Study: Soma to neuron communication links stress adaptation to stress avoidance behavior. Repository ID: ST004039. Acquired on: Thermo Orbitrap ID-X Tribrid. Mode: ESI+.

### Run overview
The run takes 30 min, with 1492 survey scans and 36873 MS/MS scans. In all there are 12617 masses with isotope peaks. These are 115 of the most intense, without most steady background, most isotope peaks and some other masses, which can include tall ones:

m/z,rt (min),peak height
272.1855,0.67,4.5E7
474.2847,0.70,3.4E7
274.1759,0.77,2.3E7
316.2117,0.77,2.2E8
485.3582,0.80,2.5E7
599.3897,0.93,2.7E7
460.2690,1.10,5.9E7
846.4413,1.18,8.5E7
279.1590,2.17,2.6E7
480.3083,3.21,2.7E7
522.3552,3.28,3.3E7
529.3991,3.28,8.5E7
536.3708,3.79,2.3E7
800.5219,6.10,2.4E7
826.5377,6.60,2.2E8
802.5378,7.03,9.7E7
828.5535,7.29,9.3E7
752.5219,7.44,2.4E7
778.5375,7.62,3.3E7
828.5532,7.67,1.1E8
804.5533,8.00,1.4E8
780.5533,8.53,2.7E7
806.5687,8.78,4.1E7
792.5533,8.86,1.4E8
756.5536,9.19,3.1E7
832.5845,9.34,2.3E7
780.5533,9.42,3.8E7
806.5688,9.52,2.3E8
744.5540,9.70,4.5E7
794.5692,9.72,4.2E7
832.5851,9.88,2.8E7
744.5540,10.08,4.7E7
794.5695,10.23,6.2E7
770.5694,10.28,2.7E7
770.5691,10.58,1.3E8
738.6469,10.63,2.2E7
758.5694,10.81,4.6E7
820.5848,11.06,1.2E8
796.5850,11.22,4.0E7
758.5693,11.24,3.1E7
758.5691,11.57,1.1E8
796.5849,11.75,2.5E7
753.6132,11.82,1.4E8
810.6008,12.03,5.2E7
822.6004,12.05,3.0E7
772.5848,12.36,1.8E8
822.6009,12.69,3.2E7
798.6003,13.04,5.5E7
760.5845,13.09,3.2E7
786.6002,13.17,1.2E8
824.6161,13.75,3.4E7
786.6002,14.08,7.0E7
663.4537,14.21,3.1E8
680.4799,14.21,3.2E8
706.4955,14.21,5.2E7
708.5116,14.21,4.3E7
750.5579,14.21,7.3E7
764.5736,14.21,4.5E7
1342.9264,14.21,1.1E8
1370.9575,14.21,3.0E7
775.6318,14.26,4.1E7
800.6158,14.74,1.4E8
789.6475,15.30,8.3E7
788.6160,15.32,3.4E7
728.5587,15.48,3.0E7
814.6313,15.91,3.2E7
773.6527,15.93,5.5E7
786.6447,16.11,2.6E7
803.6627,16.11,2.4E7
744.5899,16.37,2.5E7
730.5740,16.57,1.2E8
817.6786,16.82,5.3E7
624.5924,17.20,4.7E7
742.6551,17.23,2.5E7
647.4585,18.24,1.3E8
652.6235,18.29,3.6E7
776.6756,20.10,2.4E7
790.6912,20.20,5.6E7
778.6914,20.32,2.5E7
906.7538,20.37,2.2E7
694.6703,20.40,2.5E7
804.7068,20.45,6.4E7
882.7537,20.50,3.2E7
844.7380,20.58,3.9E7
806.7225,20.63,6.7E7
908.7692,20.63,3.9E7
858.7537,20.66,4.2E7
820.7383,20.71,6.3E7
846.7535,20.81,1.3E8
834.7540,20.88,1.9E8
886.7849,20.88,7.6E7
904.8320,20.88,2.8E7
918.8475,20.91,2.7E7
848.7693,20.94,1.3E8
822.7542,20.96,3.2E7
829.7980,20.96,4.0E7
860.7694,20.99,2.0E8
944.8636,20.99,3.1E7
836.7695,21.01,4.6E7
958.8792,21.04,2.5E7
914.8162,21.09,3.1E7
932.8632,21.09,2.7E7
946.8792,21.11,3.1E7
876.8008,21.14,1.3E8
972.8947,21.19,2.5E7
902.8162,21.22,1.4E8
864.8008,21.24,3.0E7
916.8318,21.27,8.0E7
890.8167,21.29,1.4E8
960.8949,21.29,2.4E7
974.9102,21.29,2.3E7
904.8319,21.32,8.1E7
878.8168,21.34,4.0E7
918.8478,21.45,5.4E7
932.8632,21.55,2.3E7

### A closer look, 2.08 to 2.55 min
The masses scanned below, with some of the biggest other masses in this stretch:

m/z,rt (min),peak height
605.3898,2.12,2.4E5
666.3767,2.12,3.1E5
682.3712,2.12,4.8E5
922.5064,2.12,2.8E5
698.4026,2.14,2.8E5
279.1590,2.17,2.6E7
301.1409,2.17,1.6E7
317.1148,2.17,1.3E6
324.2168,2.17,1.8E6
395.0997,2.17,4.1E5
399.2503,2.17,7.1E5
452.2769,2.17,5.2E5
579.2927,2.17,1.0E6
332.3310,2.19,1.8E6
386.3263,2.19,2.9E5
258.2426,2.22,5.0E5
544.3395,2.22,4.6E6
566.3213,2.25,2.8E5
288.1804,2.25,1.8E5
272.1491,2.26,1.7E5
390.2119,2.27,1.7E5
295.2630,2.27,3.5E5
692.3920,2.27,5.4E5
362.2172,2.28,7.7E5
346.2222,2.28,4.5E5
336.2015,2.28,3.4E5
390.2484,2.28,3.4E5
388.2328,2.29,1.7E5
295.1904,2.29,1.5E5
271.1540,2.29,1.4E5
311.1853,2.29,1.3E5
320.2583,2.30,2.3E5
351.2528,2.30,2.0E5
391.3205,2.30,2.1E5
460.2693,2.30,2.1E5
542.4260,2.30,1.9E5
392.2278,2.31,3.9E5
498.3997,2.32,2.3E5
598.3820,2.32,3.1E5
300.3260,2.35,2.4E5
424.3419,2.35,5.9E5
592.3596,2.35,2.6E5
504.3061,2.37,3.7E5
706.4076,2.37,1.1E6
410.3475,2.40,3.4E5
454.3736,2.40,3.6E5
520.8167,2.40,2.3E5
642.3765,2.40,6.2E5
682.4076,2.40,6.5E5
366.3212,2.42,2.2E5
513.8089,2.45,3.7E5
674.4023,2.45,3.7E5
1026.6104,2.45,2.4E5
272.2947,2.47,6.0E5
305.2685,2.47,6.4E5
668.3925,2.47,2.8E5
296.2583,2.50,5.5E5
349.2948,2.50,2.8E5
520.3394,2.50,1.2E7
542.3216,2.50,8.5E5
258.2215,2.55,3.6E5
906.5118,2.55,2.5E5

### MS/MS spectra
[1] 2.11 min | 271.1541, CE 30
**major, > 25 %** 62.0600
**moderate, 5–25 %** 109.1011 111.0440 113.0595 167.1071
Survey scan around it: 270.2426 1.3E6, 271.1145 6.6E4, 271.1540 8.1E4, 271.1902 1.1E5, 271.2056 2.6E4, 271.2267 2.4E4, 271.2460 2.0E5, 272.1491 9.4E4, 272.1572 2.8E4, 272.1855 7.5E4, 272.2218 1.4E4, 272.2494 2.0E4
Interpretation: Best ion formula, uncertain: C14H23O5+. This ion alone may not settle the call. The spectrum may be mixed.

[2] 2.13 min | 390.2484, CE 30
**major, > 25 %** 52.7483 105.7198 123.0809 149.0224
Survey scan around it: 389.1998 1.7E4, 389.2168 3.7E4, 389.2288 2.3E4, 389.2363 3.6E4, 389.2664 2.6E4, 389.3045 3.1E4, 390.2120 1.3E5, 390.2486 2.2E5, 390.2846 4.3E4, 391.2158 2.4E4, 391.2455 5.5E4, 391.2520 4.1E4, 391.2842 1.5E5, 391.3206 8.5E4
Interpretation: Best ion formula, uncertain: C19H36NO7+. A better scan would help confirm this.
Candidates for C19H32O7 [M+NH4]+, with the chance of each:
  OCCOCCOCCOCCOCCOCCOCc1ccccc1 33%
  none of these 67%

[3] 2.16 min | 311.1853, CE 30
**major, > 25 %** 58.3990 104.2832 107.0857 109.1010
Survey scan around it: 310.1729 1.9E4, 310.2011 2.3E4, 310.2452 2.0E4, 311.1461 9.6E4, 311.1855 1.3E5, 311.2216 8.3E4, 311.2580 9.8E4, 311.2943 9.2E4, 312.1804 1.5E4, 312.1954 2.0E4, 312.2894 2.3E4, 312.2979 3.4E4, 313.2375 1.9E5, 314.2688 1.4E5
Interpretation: Best ion formula, uncertain: C17H27O5+. A better scan would help confirm this. The spectrum may be mixed.

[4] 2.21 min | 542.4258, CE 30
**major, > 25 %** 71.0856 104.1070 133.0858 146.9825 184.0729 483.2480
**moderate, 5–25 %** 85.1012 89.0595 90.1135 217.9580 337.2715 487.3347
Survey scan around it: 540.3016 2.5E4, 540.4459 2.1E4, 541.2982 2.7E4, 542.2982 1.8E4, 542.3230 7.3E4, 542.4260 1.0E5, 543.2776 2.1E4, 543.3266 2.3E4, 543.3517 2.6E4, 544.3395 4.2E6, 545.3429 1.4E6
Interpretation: Low-mass fragments fit 133.0858 C6H13O3+, 104.1070 C5H14NO+, 89.0595 C4H9O2+, 85.1012 C6H13+, 71.0856 C5H11+. Possible markers: 133.0858 (polyethylene glycol unit), 104.1070 (choline), 89.0595 (polyethylene glycol unit).

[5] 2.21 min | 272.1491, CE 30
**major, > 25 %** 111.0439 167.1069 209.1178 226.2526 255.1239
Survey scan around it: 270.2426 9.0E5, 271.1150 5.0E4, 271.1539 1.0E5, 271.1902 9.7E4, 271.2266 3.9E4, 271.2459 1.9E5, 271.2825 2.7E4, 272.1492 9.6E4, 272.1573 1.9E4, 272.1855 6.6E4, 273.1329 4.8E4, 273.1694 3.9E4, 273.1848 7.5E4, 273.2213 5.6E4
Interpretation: Assigned ions: 209.1178 C12H17O3+, 167.1069 C10H15O2+, 111.0439 C6H7O2+. Best ion formula, uncertain: C13H22NO5+. The spectrum may be mixed.

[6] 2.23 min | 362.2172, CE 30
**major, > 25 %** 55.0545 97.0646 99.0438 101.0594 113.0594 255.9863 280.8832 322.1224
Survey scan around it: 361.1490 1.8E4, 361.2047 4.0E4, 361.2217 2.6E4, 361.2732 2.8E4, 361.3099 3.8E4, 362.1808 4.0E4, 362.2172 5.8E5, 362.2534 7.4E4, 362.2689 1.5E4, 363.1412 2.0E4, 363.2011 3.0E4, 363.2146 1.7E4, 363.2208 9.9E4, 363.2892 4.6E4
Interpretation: The ion is C17H32NO7+.
Candidates for C17H28O7 [M+NH4]+, with the chance of each:
  [6-oxo-6-(2-prop-2-enoyloxyethoxy)hexyl] 6-hydroxyhexanoate, C=CC(=O)OCCOC(=O)CCCCCOC(=O)CCCCCO 11%
  C=CC(=O)OCCCOC(C1COC(C)(C)O1)C1COC(C)(C)O1 4%
  none of these 85%

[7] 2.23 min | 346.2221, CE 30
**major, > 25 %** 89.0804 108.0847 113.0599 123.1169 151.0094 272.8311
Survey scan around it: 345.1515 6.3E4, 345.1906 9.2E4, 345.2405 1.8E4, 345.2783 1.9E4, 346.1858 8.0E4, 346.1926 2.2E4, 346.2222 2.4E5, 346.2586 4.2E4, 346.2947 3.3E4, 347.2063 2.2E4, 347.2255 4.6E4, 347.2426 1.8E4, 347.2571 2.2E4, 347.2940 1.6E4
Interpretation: Best ion formula, uncertain: C17H32NO6+. A better scan would help confirm this.

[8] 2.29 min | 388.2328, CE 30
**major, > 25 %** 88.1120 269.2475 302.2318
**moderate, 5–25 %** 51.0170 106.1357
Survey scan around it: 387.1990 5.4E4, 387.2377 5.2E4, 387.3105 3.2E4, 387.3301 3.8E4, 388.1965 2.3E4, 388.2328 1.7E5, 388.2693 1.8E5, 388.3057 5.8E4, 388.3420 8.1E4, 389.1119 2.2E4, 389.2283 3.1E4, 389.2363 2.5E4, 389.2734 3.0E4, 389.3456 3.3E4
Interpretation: Best ion formula, uncertain: C19H34NO7+. This ion alone may not settle the call. The spectrum may be mixed.

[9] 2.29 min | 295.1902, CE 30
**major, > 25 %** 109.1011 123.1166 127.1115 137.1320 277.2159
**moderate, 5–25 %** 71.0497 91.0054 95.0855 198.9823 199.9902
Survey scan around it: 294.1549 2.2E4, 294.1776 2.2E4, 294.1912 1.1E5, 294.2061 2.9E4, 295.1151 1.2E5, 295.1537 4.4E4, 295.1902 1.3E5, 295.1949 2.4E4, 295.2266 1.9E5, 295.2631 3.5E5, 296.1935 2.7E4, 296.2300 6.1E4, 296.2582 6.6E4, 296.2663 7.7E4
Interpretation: The ion is C17H27O4+.

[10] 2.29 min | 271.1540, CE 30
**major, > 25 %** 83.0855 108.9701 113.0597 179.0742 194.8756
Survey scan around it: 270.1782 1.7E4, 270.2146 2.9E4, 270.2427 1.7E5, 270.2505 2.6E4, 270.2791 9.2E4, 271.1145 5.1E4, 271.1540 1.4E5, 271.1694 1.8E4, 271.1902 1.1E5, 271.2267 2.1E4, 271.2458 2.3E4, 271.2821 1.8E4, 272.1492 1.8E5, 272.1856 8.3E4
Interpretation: Best ion formula, uncertain: C14H23O5+. This ion alone may not settle the call. Some main peaks are unassigned, so the spectrum may be mixed. The spectrum may be mixed.

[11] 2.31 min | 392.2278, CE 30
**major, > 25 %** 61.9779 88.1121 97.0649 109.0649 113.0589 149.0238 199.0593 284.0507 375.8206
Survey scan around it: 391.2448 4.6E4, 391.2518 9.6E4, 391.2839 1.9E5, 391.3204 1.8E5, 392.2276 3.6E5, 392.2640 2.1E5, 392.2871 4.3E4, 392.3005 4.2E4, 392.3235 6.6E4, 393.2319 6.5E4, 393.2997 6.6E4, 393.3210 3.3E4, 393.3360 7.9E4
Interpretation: Peaks explained: 97.0649 C6H9O+, 88.1121 C5H14N+. Best ion formula, uncertain: C18H34NO8+. The spectrum may be mixed.

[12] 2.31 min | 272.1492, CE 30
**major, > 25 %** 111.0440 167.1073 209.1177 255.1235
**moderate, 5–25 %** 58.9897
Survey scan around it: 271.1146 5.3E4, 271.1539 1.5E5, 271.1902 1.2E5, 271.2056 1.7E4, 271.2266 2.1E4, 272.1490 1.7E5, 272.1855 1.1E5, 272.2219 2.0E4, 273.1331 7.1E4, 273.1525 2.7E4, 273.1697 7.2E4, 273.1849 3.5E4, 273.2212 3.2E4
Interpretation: Precursor loses NH3 to 255.1235. Best ion formula, uncertain: C13H22NO5+. The spectrum may be mixed.

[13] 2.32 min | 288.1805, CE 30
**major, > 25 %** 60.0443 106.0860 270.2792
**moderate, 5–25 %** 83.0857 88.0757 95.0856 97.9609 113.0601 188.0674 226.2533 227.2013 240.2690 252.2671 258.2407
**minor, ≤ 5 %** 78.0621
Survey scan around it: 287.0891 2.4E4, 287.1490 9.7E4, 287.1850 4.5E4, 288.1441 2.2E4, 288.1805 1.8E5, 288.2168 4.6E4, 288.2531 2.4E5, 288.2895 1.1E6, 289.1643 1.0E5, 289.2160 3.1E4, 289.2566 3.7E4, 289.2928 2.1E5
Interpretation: Best ion formula, uncertain: C14H26NO5+. A better scan would help confirm this. The spectrum may be mixed.

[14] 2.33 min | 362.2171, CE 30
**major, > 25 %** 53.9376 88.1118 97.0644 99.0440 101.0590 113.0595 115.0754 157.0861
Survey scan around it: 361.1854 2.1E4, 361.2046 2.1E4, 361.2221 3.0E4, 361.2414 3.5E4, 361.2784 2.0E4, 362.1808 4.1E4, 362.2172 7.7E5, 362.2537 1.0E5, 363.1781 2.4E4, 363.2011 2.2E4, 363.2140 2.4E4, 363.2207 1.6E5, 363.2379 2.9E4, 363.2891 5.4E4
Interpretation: The ion is C17H32NO7+.

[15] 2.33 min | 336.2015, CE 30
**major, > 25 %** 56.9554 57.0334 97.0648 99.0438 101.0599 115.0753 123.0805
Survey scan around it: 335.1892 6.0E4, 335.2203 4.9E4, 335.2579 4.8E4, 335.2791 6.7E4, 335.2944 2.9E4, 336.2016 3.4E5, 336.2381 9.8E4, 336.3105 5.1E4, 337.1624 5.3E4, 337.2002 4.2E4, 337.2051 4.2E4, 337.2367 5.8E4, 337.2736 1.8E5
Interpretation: The ion is C15H30NO7+.

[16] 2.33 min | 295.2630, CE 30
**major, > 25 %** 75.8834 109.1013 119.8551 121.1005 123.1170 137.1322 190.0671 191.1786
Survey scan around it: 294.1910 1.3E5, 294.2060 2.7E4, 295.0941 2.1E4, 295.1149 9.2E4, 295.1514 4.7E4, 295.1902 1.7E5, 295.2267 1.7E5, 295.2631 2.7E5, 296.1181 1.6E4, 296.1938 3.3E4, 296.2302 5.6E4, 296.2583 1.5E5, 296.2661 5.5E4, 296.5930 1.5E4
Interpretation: Assigned ions: 137.1322 C10H17+, 123.1170 C9H15+. The ion is C19H35O2+.
Candidates for C19H34O2 [M+H]+, with the chance of each:
  methyl (2E,4E,6S)-4,6-dimethylhexadeca-2,4-dienoate, CCCCCCCCCCC(C)C=C(C)C=CC(=O)OC 18%
  CC1(CO)CCC2C(C)(CCC3C(C)(C)CCCC32C)O1 4%
  none of these 78%

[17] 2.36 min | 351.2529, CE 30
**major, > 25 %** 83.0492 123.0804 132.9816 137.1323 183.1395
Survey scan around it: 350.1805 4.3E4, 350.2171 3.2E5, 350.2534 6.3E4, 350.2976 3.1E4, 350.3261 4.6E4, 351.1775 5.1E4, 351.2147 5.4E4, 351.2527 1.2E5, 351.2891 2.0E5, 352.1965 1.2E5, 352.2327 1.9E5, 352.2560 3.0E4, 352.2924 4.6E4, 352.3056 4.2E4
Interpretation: The ion is C21H35O4+. A better scan would help confirm this. The spectrum may be mixed.

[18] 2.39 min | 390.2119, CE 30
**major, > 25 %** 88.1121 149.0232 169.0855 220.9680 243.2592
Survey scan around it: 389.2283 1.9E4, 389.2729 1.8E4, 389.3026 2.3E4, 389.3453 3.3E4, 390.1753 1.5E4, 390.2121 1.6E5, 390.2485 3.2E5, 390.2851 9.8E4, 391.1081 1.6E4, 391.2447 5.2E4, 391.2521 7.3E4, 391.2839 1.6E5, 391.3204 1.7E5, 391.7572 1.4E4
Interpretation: Best ion formula, uncertain: C18H32NO8+. A better scan would help confirm this. The spectrum may be mixed.

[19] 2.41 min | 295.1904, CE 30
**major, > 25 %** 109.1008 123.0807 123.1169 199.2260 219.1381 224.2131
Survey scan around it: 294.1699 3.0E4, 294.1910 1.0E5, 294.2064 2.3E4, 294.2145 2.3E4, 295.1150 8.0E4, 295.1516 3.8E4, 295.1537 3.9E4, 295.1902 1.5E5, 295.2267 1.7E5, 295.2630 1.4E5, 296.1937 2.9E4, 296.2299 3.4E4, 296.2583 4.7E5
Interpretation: The ion is C17H27O4+.

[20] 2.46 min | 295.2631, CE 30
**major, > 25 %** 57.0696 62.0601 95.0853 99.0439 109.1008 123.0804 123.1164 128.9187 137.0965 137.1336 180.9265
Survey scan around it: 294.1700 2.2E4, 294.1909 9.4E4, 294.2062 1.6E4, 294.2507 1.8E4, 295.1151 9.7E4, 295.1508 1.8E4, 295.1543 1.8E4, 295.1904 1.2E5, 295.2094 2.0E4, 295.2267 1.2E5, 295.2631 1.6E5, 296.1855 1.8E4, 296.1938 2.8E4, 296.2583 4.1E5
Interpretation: The ion is C19H35O2+.

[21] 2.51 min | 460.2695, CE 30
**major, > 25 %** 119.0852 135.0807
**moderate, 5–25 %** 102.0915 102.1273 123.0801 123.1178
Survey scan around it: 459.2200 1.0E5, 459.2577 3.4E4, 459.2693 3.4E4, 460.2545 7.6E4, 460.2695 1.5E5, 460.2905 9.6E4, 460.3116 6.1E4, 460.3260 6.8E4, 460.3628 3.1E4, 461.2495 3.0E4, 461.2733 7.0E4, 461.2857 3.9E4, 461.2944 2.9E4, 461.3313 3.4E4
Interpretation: Best ion formula, uncertain: C26H38NO6+. A better scan would help confirm this. The spectrum may be mixed.

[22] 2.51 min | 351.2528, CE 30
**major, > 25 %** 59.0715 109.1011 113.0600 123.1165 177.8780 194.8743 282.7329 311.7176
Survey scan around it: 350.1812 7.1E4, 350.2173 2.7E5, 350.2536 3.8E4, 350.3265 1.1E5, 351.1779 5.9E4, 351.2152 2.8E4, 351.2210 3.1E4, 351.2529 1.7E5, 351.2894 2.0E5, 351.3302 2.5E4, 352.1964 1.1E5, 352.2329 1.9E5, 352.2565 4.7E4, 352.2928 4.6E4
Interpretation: Best ion formula, uncertain: C21H35O4+. Some main peaks are unassigned, so the spectrum may be mixed. The spectrum may be mixed.

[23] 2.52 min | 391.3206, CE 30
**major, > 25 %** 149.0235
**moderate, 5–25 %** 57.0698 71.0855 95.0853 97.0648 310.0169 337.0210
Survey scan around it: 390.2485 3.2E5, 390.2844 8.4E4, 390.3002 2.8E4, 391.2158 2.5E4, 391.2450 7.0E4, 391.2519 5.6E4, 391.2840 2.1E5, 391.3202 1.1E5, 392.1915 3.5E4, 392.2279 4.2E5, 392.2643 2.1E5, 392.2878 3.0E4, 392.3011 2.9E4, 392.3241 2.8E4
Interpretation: The ion is C25H43O3+. The spectrum may be mixed.

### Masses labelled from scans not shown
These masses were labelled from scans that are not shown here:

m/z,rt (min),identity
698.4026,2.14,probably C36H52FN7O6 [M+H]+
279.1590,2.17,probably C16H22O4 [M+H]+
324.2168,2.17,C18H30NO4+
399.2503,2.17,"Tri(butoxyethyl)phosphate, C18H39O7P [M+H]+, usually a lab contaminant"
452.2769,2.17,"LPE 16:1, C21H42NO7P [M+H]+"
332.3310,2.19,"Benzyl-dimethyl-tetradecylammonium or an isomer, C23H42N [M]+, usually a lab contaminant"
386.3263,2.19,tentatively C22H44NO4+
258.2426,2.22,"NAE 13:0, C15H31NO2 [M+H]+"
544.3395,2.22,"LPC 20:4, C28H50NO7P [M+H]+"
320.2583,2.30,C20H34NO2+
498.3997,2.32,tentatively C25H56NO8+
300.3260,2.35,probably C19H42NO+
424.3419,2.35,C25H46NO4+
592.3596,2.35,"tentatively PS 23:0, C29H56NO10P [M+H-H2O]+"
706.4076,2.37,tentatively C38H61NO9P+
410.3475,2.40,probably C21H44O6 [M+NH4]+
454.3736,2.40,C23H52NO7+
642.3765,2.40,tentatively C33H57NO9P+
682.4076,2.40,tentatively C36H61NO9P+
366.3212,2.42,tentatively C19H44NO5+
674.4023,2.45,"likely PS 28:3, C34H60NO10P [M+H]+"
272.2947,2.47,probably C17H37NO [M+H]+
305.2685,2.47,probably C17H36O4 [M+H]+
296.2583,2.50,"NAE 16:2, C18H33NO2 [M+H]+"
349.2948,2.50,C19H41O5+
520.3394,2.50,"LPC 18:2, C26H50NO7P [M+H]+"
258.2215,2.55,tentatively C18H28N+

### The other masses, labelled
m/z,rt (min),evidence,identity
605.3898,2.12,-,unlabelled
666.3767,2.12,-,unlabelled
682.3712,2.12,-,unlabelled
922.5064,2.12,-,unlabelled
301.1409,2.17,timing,probably [M+Na]+ of the molecule that gives 279.1590 (C16H22O4)
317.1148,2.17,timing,probably [M+K]+ of the molecule that gives 279.1590 (C16H22O4)
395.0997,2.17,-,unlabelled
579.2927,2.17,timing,probably [2M+Na]+ of the molecule that gives 279.1590 (C16H22O4)
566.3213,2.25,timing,probably [M+Na]+ of the molecule that gives 544.3395 (LPC 20:4)
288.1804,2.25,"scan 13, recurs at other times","tentatively C14H26NO5+ (the spectrum may be mixed) (perhaps background, or a peak's tail)"
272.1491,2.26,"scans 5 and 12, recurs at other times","tentatively C13H22NO5+ (the spectrum may be mixed) (perhaps background, or a peak's tail)"
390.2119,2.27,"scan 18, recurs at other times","tentatively C18H32NO8+ (the spectrum may be mixed) (perhaps background, or a peak's tail)"
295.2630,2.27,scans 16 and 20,C19H35O2+
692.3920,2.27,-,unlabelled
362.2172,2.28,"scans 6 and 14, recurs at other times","C17H32NO7+ (perhaps background, or a peak's tail)"
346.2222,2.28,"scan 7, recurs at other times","tentatively C17H32NO6+ (perhaps background, or a peak's tail)"
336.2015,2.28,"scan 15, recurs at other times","C15H30NO7+ (perhaps background, or a peak's tail)"
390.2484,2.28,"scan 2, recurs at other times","tentatively C19H36NO7+ (perhaps background, or a peak's tail)"
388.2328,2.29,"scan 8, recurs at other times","tentatively C19H34NO7+ (the spectrum may be mixed) (perhaps background, or a peak's tail)"
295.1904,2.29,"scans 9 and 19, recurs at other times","C17H27O4+ (perhaps background, or a peak's tail)"
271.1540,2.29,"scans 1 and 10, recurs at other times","tentatively C14H23O5+ (the spectrum may be mixed) (perhaps background, or a peak's tail)"
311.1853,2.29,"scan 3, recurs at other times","tentatively C17H27O5+ (the spectrum may be mixed) (perhaps background, or a peak's tail)"
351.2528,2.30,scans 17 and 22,probably C21H35O4+ (the spectrum may be mixed)
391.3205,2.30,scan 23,probably C25H43O3+ (the spectrum may be mixed)
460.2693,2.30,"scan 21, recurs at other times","tentatively C26H38NO6+ (the spectrum may be mixed) (perhaps background, or a peak's tail)"
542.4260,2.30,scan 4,unlabelled
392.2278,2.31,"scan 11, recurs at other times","tentatively C18H34NO8+ (the spectrum may be mixed) (perhaps background, or a peak's tail)"
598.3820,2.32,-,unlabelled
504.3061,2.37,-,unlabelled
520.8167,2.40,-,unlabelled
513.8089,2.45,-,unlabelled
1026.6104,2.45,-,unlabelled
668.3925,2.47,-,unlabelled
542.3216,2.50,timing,probably [M+Na]+ of the molecule that gives 520.3394 (LPC 18:2)
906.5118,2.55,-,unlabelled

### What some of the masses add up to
- At 2.17 min, 4 masses probably come from one molecule, C16H22O4: 279.1590 [M+H]+, 301.1409 [M+Na]+, 317.1148 [M+K]+ and 579.2927 [2M+Na]+.
- At 2.22 min, 2 masses probably come from one molecule, LPC 20:4 (C28H50NO7P): 544.3395 [M+H]+ and 566.3213 [M+Na]+.
- At 2.50 min, 2 masses probably come from one molecule, LPC 18:2 (C26H50NO7P): 520.3394 [M+H]+ and 542.3216 [M+Na]+.